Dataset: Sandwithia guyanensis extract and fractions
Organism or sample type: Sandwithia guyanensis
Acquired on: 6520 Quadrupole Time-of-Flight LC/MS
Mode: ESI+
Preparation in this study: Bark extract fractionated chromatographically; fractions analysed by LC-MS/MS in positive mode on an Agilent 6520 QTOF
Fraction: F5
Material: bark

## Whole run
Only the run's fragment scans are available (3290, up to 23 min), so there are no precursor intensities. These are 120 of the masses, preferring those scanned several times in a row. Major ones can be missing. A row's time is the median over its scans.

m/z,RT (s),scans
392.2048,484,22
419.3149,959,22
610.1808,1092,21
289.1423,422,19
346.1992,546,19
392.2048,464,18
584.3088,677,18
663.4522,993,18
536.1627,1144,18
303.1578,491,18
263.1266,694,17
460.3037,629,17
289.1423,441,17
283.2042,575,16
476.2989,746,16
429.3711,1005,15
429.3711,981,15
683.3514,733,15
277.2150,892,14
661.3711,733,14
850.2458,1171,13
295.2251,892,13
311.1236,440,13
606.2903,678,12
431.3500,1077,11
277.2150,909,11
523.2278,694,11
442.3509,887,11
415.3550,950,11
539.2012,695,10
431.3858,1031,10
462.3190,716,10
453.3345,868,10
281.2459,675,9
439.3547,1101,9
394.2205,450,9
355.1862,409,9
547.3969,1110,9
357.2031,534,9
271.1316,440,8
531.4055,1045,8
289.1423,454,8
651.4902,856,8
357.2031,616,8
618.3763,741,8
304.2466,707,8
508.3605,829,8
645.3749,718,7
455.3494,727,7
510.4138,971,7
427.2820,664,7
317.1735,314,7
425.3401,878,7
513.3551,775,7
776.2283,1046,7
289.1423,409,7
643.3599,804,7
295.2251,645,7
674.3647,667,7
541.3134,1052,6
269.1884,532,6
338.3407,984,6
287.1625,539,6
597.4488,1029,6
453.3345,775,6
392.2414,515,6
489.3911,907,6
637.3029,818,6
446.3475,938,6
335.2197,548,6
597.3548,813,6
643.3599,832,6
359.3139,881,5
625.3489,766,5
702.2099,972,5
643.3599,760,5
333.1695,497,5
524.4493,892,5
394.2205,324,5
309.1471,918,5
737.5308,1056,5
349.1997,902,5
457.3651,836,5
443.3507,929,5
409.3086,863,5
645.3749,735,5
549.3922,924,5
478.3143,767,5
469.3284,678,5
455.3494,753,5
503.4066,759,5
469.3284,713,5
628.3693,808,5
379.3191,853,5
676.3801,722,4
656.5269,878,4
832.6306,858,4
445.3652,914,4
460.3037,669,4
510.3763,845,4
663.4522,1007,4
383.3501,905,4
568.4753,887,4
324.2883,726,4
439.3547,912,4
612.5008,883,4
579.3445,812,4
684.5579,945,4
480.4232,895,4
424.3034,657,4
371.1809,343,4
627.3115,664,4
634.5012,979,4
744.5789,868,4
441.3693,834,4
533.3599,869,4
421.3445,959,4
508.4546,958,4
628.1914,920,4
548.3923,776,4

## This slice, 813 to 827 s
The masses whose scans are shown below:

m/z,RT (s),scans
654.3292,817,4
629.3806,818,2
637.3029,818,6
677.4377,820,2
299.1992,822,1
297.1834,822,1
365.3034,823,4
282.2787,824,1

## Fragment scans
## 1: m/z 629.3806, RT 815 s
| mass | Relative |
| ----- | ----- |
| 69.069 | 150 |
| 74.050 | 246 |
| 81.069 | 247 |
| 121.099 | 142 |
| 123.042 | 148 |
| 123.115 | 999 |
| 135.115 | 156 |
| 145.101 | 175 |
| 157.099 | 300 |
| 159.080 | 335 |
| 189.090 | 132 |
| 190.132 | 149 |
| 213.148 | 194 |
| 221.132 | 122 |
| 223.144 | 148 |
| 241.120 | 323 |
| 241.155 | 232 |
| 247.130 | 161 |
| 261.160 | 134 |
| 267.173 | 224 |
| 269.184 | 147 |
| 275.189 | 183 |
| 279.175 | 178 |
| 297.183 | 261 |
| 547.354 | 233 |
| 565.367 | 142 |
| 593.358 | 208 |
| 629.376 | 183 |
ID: Losses from the precursor: CH2O2 + H2O to 565.367. Fragments with one fitting formula: 145.101 C11H13+. No formula scored well. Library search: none.

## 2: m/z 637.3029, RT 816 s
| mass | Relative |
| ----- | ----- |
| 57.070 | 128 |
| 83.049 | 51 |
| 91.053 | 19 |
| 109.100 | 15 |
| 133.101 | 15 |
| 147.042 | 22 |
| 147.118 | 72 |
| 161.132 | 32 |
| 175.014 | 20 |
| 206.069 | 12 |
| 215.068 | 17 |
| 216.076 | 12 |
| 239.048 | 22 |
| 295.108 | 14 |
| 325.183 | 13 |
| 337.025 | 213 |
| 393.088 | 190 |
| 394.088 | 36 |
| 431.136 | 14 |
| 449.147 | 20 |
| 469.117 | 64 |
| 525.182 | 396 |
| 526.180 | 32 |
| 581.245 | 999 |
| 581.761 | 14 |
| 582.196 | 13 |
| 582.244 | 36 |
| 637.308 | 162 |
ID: Best ion formula, uncertain: C33H51O8P2+. (p = 0.58).
Candidates for C33H50O8P2 [M+H]+, with the chance of each:
- CC(C)(C)c1ccc(OP2(=O)OCC3(CO2)COP(=O)(Oc2ccc(C(C)(C)C)cc2C(C)(C)C)OC3)c(C(C)(C)C)c1 (0.47)
- none of these (0.53)
Fragment ions:
- 637.308 = precursor
- 581.245 = C29H43O8P2+
- 525.182 = C25H35O8P2+
- 469.117 = C21H27O8P2+
- 393.088 = C15H23O8P2+
- 83.049 = C5H7O+
- 57.070 = C4H9+

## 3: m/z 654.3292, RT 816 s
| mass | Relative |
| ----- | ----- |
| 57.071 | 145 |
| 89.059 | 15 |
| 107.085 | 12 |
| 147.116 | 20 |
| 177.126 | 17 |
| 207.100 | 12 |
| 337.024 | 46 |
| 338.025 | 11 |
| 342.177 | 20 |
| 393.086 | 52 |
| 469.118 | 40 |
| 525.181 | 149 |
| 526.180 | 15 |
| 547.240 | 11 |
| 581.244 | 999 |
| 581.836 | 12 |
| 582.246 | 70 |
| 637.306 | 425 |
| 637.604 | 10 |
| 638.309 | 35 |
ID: Best ion formula, uncertain: C33H54NO8P2+. (p = 0.58).
Candidates for C33H50O8P2 [M+NH4]+, with the chance of each:
- CC(C)(C)c1ccc(OP2(=O)OCC3(CO2)COP(=O)(Oc2ccc(C(C)(C)C)cc2C(C)(C)C)OC3)c(C(C)(C)C)c1 (0.33)
- none of these (0.67)
Fragment ions:
- 637.306 = C33H51O8P2+
- 581.244 = C29H43O8P2+
- 525.181 = C25H35O8P2+
- 469.118 = C21H27O8P2+
- 393.086 = C15H23O8P2+
- 337.024 = C11H15O8P2+
- 57.071 = C4H9+

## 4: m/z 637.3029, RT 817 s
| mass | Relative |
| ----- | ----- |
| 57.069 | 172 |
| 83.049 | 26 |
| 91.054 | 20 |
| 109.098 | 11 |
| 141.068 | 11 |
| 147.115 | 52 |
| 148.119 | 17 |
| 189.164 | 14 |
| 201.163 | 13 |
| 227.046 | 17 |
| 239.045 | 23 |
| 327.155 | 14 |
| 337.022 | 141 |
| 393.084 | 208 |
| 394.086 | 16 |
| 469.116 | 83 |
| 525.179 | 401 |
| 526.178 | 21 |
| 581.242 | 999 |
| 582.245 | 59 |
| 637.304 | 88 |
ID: Tentatively CC(C)(C)c1ccc(OP2(=O)OCC3(CO2)COP(=O)(Oc2ccc(C(C)(C)C)cc2C(C)(C)C)OC3)c(C(C)(C)C)c1 (C33H50O8P2, [M+H]+). (p = 0.65). Class: Organic phosphoric acids and derivatives.
Candidates for C33H50O8P2 [M+H]+, with the chance of each:
- CC(C)(C)c1ccc(OP2(=O)OCC3(CO2)COP(=O)(Oc2ccc(C(C)(C)C)cc2C(C)(C)C)OC3)c(C(C)(C)C)c1 (0.65)
- none of these (0.35)
Fragment ions:
- 637.304 = precursor
- 581.242 = C29H43O8P2+
- 525.179 = C25H35O8P2+
- 469.116 = C21H27O8P2+
- 337.022 = C11H15O8P2+
- 57.069 = C4H9+

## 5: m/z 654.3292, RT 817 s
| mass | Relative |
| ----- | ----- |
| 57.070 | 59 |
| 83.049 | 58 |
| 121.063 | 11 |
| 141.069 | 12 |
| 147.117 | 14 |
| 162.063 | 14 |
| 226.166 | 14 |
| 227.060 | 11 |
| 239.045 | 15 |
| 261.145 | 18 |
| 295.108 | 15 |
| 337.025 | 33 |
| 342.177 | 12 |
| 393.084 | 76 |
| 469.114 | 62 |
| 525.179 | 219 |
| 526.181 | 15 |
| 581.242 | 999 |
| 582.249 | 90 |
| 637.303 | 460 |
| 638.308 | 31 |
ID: Comes out with scan 4, and the two masses fit one molecule, C33H50O8P2, as [M+H]+ there and [M+NH4]+ here. Tentatively CC(C)(C)c1ccc(OP2(=O)OCC3(CO2)COP(=O)(Oc2ccc(C(C)(C)C)cc2C(C)(C)C)OC3)c(C(C)(C)C)c1 (C33H50O8P2, [M+NH4]+). A better scan would help confirm this. (p = 0.60).
Candidates for C33H50O8P2 [M+NH4]+, with the chance of each:
- CC(C)(C)c1ccc(OP2(=O)OCC3(CO2)COP(=O)(Oc2ccc(C(C)(C)C)cc2C(C)(C)C)OC3)c(C(C)(C)C)c1 (0.60)
- none of these (0.40)
Fragment ions:
- 637.303 = C33H51O8P2+
- 581.242 = C29H43O8P2+
- 525.179 = C25H35O8P2+
- 83.049 = C5H7O+
- 57.070 = C4H9+

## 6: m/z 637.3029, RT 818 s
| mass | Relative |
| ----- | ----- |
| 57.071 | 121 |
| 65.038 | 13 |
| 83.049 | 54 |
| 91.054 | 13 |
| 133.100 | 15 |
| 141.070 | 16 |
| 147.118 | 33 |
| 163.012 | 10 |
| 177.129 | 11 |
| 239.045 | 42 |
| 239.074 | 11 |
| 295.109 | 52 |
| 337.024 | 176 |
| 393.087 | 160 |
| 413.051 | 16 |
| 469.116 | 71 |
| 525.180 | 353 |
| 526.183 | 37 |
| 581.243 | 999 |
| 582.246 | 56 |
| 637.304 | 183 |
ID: Tentatively CC(C)(C)c1ccc(OP2(=O)OCC3(CO2)COP(=O)(Oc2ccc(C(C)(C)C)cc2C(C)(C)C)OC3)c(C(C)(C)C)c1 (C33H50O8P2, [M+H]+). (p = 0.65). Class: Organic phosphoric acids and derivatives.
Candidates for C33H50O8P2 [M+H]+, with the chance of each:
- CC(C)(C)c1ccc(OP2(=O)OCC3(CO2)COP(=O)(Oc2ccc(C(C)(C)C)cc2C(C)(C)C)OC3)c(C(C)(C)C)c1 (0.65)
- none of these (0.35)
Fragment ions:
- 637.304 = precursor
- 581.243 = C29H43O8P2+
- 525.180 = C25H35O8P2+
- 469.116 = C21H27O8P2+
- 393.087 = C15H23O8P2+
- 337.024 = C11H15O8P2+
- 295.109 = C15H20O4P+
- 239.045 = C4H17O7P2+
- 83.049 = C5H7O+
- 57.071 = C4H9+

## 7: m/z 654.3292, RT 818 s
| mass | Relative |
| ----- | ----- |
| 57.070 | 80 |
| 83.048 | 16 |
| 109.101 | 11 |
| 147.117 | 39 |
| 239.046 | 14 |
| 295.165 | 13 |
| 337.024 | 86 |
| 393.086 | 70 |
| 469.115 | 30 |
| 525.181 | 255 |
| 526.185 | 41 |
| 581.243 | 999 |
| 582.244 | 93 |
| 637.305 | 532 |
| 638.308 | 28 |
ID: Appears at about the same time as scan 4, and the two masses fit one molecule, C33H50O8P2, as [M+H]+ there and [M+NH4]+ here. Tentatively CC(C)(C)c1ccc(OP2(=O)OCC3(CO2)COP(=O)(Oc2ccc(C(C)(C)C)cc2C(C)(C)C)OC3)c(C(C)(C)C)c1 (C33H50O8P2, [M+NH4]+). A better scan would help confirm this. (p = 0.60).
Candidates for C33H50O8P2 [M+NH4]+, with the chance of each:
- CC(C)(C)c1ccc(OP2(=O)OCC3(CO2)COP(=O)(Oc2ccc(C(C)(C)C)cc2C(C)(C)C)OC3)c(C(C)(C)C)c1 (0.60)
- none of these (0.40)
Fragment ions:
- 637.305 = C33H51O8P2+
- 581.243 = C29H43O8P2+
- 525.181 = C25H35O8P2+
- 393.086 = C15H23O8P2+
- 337.024 = C11H15O8P2+
- 57.070 = C4H9+

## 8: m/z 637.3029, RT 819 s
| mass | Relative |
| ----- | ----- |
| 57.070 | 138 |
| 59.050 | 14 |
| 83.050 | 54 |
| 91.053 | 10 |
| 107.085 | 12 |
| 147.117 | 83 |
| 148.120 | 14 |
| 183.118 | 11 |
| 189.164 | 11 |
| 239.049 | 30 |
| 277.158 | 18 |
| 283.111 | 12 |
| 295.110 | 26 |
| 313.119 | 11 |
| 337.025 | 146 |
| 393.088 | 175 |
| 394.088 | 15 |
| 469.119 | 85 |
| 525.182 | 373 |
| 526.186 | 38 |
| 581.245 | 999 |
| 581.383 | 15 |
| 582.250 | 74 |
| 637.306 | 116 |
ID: Best ion formula, uncertain: C33H51O8P2+. (p = 0.58).
Candidates for C33H50O8P2 [M+H]+, with the chance of each:
- CC(C)(C)c1ccc(OP2(=O)OCC3(CO2)COP(=O)(Oc2ccc(C(C)(C)C)cc2C(C)(C)C)OC3)c(C(C)(C)C)c1 (0.47)
- none of these (0.53)
Fragment ions:
- 637.306 = precursor
- 581.245 = C29H43O8P2+
- 525.182 = C25H35O8P2+
- 469.119 = C21H27O8P2+
- 393.088 = C15H23O8P2+
- 147.117 = C11H15+
- 83.050 = C5H7O+
- 57.070 = C4H9+

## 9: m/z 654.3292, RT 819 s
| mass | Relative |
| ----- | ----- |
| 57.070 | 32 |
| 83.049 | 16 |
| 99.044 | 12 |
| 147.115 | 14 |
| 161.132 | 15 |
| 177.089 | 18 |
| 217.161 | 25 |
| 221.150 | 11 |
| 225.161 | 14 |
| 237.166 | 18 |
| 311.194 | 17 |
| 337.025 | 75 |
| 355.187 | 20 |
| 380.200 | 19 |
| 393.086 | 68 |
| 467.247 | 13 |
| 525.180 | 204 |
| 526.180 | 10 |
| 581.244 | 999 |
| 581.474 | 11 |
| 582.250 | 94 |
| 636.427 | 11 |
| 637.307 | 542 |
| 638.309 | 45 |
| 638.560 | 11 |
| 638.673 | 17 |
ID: Appears at about the same time as scan 4, and together they fit one molecule, C33H50O8P2, as [M+H]+ there and [M+NH4]+ here. Tentatively CC(C)(C)c1ccc(OP2(=O)OCC3(CO2)COP(=O)(Oc2ccc(C(C)(C)C)cc2C(C)(C)C)OC3)c(C(C)(C)C)c1 (C33H50O8P2, [M+NH4]+). A better scan would help confirm this. (p = 0.60).
Candidates for C33H50O8P2 [M+NH4]+, with the chance of each:
- CC(C)(C)c1ccc(OP2(=O)OCC3(CO2)COP(=O)(Oc2ccc(C(C)(C)C)cc2C(C)(C)C)OC3)c(C(C)(C)C)c1 (0.60)
- none of these (0.40)
Fragment ions:
- 637.307 = C33H51O8P2+
- 581.244 = C29H43O8P2+
- 525.180 = C25H35O8P2+
- 393.086 = C15H23O8P2+

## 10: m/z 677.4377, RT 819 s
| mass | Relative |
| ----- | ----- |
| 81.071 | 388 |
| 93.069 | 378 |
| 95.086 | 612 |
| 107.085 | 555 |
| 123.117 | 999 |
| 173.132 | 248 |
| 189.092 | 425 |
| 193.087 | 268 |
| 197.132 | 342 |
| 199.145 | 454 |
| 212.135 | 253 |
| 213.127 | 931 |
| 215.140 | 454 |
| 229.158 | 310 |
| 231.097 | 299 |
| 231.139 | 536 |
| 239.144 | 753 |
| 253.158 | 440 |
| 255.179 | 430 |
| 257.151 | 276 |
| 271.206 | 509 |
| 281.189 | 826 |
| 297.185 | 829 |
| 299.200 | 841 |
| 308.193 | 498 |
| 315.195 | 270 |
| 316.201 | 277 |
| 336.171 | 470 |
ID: Fragments with one fitting formula: 173.132 C13H17+, 123.117 C9H15+, 95.086 C7H11+, 93.069 C7H9+. No formula scored well. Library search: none.

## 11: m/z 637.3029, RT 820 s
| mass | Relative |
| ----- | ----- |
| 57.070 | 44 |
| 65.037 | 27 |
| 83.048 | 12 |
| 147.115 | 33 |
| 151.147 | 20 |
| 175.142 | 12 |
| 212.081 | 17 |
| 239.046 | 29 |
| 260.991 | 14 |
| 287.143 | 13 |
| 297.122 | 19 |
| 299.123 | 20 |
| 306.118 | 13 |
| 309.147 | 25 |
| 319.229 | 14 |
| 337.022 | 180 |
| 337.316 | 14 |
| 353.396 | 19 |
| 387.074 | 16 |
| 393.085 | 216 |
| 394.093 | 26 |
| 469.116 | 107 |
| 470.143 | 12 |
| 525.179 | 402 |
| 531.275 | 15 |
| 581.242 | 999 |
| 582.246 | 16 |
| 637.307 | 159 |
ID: Tentatively CC(C)(C)c1ccc(OP2(=O)OCC3(CO2)COP(=O)(Oc2ccc(C(C)(C)C)cc2C(C)(C)C)OC3)c(C(C)(C)C)c1 (C33H50O8P2, [M+H]+). A better scan would help confirm this. (p = 0.60).
Candidates for C33H50O8P2 [M+H]+, with the chance of each:
- CC(C)(C)c1ccc(OP2(=O)OCC3(CO2)COP(=O)(Oc2ccc(C(C)(C)C)cc2C(C)(C)C)OC3)c(C(C)(C)C)c1 (0.60)
- none of these (0.40)
Fragment ions:
- 637.307 = precursor
- 581.242 = C29H43O8P2+
- 525.179 = C25H35O8P2+
- 469.116 = C21H27O8P2+
- 337.022 = C11H15O8P2+
- 57.070 = C4H9+

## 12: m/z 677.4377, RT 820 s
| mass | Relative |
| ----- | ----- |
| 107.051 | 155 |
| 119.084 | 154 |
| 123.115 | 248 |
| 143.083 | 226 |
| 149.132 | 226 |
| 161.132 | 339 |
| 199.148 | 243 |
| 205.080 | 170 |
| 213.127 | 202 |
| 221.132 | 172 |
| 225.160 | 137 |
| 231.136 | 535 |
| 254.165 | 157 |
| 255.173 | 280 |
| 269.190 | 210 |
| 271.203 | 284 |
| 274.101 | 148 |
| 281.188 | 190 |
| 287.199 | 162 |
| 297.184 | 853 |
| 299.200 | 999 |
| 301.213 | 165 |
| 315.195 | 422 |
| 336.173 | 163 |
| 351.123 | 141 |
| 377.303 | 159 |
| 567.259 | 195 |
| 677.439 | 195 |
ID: Fragments with one fitting formula: 161.132 C12H17+, 149.132 C11H17+. Tentative formulas, best first: C40H62NaO7+, score 0.12; C37H66NaO7S+, score 0.10. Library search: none.

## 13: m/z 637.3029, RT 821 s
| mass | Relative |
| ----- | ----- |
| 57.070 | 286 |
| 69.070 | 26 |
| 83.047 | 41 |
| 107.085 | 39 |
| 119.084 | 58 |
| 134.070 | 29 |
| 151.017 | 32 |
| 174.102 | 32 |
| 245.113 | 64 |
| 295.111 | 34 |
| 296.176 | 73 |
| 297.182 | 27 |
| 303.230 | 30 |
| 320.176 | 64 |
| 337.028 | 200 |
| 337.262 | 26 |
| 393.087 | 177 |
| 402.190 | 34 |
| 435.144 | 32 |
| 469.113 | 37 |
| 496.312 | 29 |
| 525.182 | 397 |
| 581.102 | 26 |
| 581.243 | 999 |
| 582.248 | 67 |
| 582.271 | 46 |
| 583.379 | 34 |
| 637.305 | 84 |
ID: Tentatively CC(C)(C)c1ccc(OP2(=O)OCC3(CO2)COP(=O)(Oc2ccc(C(C)(C)C)cc2C(C)(C)C)OC3)c(C(C)(C)C)c1 (C33H50O8P2, [M+H]+). (p = 0.61).
Candidates for C33H50O8P2 [M+H]+, with the chance of each:
- CC(C)(C)c1ccc(OP2(=O)OCC3(CO2)COP(=O)(Oc2ccc(C(C)(C)C)cc2C(C)(C)C)OC3)c(C(C)(C)C)c1 (0.61)
- none of these (0.39)
Fragment ions:
- 637.305 = precursor
- 581.243 = C29H43O8P2+
- 525.182 = C25H35O8P2+
- 393.087 = C15H23O8P2+
- 57.070 = C4H9+

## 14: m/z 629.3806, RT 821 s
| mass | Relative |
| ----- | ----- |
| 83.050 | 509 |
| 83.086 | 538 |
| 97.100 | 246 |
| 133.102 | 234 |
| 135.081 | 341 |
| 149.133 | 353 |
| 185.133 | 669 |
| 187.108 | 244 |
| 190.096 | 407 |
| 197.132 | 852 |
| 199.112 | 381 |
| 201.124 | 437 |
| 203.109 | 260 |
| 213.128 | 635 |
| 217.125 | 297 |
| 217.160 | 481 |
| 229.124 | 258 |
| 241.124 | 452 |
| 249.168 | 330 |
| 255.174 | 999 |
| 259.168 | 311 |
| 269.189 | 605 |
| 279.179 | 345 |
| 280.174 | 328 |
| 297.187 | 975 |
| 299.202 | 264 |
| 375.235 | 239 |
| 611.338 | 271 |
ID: Best ion formula, uncertain: C40H53O6+. (p = 0.57).
Fragment ions:
- 299.202 = C20H27O2+
- 259.168 = C17H23O2+
- 255.174 = C18H23O+
- 241.124 = C16H17O2+
- 217.160 = C15H21O+
- 213.128 = C15H17O+
- 199.112 = C14H15O+
- 197.132 = C15H17+
- 185.133 = C14H17+
- 149.133 = C11H17+
- 135.081 = C9H11O+
- 133.102 = C10H13+
- 83.086 = C6H11+
- 83.050 = C5H7O+

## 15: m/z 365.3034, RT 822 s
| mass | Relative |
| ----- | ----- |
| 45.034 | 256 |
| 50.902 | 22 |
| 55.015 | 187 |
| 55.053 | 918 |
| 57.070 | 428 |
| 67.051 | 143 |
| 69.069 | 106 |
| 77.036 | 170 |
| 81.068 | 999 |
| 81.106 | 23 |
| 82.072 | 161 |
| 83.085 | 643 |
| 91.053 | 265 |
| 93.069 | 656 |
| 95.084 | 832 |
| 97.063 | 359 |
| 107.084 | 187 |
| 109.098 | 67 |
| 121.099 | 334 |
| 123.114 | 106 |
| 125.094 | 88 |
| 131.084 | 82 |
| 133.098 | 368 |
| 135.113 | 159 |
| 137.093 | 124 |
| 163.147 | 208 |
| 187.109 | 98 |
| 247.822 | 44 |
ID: Ion C23H41O3+, likely [M+H]+ of C23H40O3; structure open.

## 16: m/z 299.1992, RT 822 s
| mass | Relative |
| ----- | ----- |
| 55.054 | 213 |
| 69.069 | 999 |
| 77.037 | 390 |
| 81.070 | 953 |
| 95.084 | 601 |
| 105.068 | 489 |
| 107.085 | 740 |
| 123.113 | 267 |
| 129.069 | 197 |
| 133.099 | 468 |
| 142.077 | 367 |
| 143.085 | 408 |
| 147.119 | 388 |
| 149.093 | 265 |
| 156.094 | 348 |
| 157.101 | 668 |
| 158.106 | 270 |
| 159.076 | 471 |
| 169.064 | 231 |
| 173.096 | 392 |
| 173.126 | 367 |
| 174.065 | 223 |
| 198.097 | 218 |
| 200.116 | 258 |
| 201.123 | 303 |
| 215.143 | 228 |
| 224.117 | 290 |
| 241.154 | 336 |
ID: The ion is C20H27O2+.

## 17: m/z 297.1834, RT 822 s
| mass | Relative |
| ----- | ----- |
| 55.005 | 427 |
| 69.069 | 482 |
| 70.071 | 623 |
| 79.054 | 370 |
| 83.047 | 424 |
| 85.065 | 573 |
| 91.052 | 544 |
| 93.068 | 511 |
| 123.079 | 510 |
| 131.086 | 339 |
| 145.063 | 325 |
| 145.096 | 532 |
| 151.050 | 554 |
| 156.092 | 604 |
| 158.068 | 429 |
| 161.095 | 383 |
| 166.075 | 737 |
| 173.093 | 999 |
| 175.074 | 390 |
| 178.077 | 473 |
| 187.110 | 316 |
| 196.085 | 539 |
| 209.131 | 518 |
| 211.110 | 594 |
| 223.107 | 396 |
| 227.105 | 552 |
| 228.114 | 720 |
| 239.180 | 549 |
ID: Best ion formula, uncertain: C20H25O2+. Some main peaks are unassigned, so the spectrum may be mixed.

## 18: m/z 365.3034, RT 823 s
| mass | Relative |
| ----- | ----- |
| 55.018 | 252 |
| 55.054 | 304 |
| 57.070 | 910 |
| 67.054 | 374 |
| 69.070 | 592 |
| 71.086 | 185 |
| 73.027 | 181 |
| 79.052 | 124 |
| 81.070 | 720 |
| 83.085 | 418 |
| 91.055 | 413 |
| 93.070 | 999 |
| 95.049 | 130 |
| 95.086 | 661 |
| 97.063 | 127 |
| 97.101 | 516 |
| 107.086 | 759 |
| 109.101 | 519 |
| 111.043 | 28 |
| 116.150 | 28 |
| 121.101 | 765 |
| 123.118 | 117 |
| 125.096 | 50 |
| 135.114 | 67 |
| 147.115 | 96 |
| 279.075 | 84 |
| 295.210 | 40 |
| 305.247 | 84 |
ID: The ion is C23H41O3+. (p = 1.00).
Fragment ions:
- 305.247 = C20H33O2+
- 125.096 = C8H13O+
- 109.101 = C8H13+
- 107.086 = C8H11+
- 97.101 = C7H13+
- 95.086 = C7H11+
- 95.049 = C6H7O+
- 93.070 = C7H9+
- 91.055 = C7H7+
- 83.085 = C6H11+
- 81.070 = C6H9+
- 71.086 = C5H11+
- 69.070 = C5H9+
- 67.054 = C5H7+
- 57.070 = C4H9+
- 55.054 = C4H7+
- 55.018 = C3H3O+

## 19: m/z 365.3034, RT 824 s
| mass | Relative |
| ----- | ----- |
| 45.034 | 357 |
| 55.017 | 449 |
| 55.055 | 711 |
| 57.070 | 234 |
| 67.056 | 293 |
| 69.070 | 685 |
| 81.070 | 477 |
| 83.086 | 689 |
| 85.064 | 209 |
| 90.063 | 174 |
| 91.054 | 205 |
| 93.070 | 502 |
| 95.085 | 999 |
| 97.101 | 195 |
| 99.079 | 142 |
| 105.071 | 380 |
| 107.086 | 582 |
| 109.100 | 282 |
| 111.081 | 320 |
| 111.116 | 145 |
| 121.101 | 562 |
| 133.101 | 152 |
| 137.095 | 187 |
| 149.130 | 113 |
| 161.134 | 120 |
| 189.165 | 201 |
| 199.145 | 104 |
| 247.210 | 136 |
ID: Tentatively the lipid FA 22:2;O2 methyl ester (C23H42O4, [M+H-H2O]+). (p = 0.51).
Fragment ions:
- 189.165 = C14H21+
- 133.101 = C10H13+
- 111.081 = C7H11O+
- 109.100 = C8H13+
- 107.086 = C8H11+
- 105.071 = C8H9+
- 97.101 = C7H13+
- 95.085 = C7H11+
- 93.070 = C7H9+
- 91.054 = C7H7+
- 85.064 = C5H9O+
- 83.086 = C6H11+
- 81.070 = C6H9+
- 69.070 = C5H9+
- 57.070 = C4H9+
- 55.055 = C4H7+
- 55.017 = C3H3O+
- 45.034 = C2H5O+

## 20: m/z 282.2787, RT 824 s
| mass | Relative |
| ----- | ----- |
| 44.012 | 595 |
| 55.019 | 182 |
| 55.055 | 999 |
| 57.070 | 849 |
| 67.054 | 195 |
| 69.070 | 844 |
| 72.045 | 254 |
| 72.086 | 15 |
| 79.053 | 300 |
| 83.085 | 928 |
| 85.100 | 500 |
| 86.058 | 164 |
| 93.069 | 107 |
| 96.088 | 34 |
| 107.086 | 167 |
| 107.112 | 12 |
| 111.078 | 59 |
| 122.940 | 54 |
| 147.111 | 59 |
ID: Ion C18H36NO+, likely [M+H]+ of C18H35NO; structure open. (p = 0.87). Class: Fatty Acyls.
Fragment ions:
- 107.086 = C8H11+
- 85.100 = C6H13+
- 83.085 = C6H11+
- 79.053 = C6H7+
- 72.045 = C3H6NO+
- 69.070 = C5H9+
- 67.054 = C5H7+
- 57.070 = C4H9+
- 55.055 = C4H7+
- 55.019 = C3H3O+
- 44.012 = CH2NO+

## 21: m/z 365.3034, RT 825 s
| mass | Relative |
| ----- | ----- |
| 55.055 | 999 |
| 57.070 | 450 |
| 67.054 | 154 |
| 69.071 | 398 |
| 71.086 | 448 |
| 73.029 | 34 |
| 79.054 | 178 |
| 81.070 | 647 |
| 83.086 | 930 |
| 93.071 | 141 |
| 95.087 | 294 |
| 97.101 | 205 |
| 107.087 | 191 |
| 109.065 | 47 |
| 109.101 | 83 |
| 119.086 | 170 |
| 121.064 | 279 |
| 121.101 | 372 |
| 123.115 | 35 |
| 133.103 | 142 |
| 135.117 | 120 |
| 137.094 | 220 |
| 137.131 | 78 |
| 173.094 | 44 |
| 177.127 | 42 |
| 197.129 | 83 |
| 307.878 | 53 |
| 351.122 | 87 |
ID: The ion is C23H41O3+. (p = 0.98).
Fragment ions:
- 177.127 = C12H17O+
- 135.117 = C10H15+
- 121.064 = C8H9O+
- 119.086 = C9H11+
- 109.101 = C8H13+
- 109.065 = C7H9O+
- 97.101 = C7H13+
- 93.071 = C7H9+
- 83.086 = C6H11+
- 81.070 = C6H9+
- 79.054 = C6H7+
- 71.086 = C5H11+
- 69.071 = C5H9+
- 67.054 = C5H7+
- 57.070 = C4H9+
- 55.055 = C4H7+

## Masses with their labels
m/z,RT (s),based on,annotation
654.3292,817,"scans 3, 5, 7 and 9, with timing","probably [M+NH4]+ of the molecule that gives 637.3029 (C33H50O8P2), usually a lab contaminant"
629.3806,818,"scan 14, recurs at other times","tentatively C40H53O6+ (perhaps background, or a peak's tail)"
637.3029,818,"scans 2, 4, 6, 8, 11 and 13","tentatively CC(C)(C)c1ccc(OP2(=O)OCC3(CO2)COP(=O)(Oc2ccc(C(C)(C)C)cc2C(C)(C)C)OC3)c(C(C)(C)C)c1, C33H50O8P2 [M+H]+, usually a lab contaminant"
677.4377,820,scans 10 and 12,unknown
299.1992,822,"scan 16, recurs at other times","probably C20H27O2+ (perhaps background, or a peak's tail)"
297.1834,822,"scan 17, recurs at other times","tentatively C20H25O2+ (the spectrum may be mixed) (perhaps background, or a peak's tail)"
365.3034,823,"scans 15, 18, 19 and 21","tentatively FA 22:2;O2 methyl ester, C23H42O4 [M+H-H2O]+"
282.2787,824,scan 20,probably C18H35NO [M+H]+

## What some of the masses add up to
- At 818 s, 2 masses probably come from one molecule, tentatively CC(C)(C)c1ccc(OP2(=O)OCC3(CO2)COP(=O)(Oc2ccc(C(C)(C)C)cc2C(C)(C)C)OC3)c(C(C)(C)C)c1 (C33H50O8P2), usually a lab contaminant: 637.3029 [M+H]+ and 654.3292 [M+NH4]+.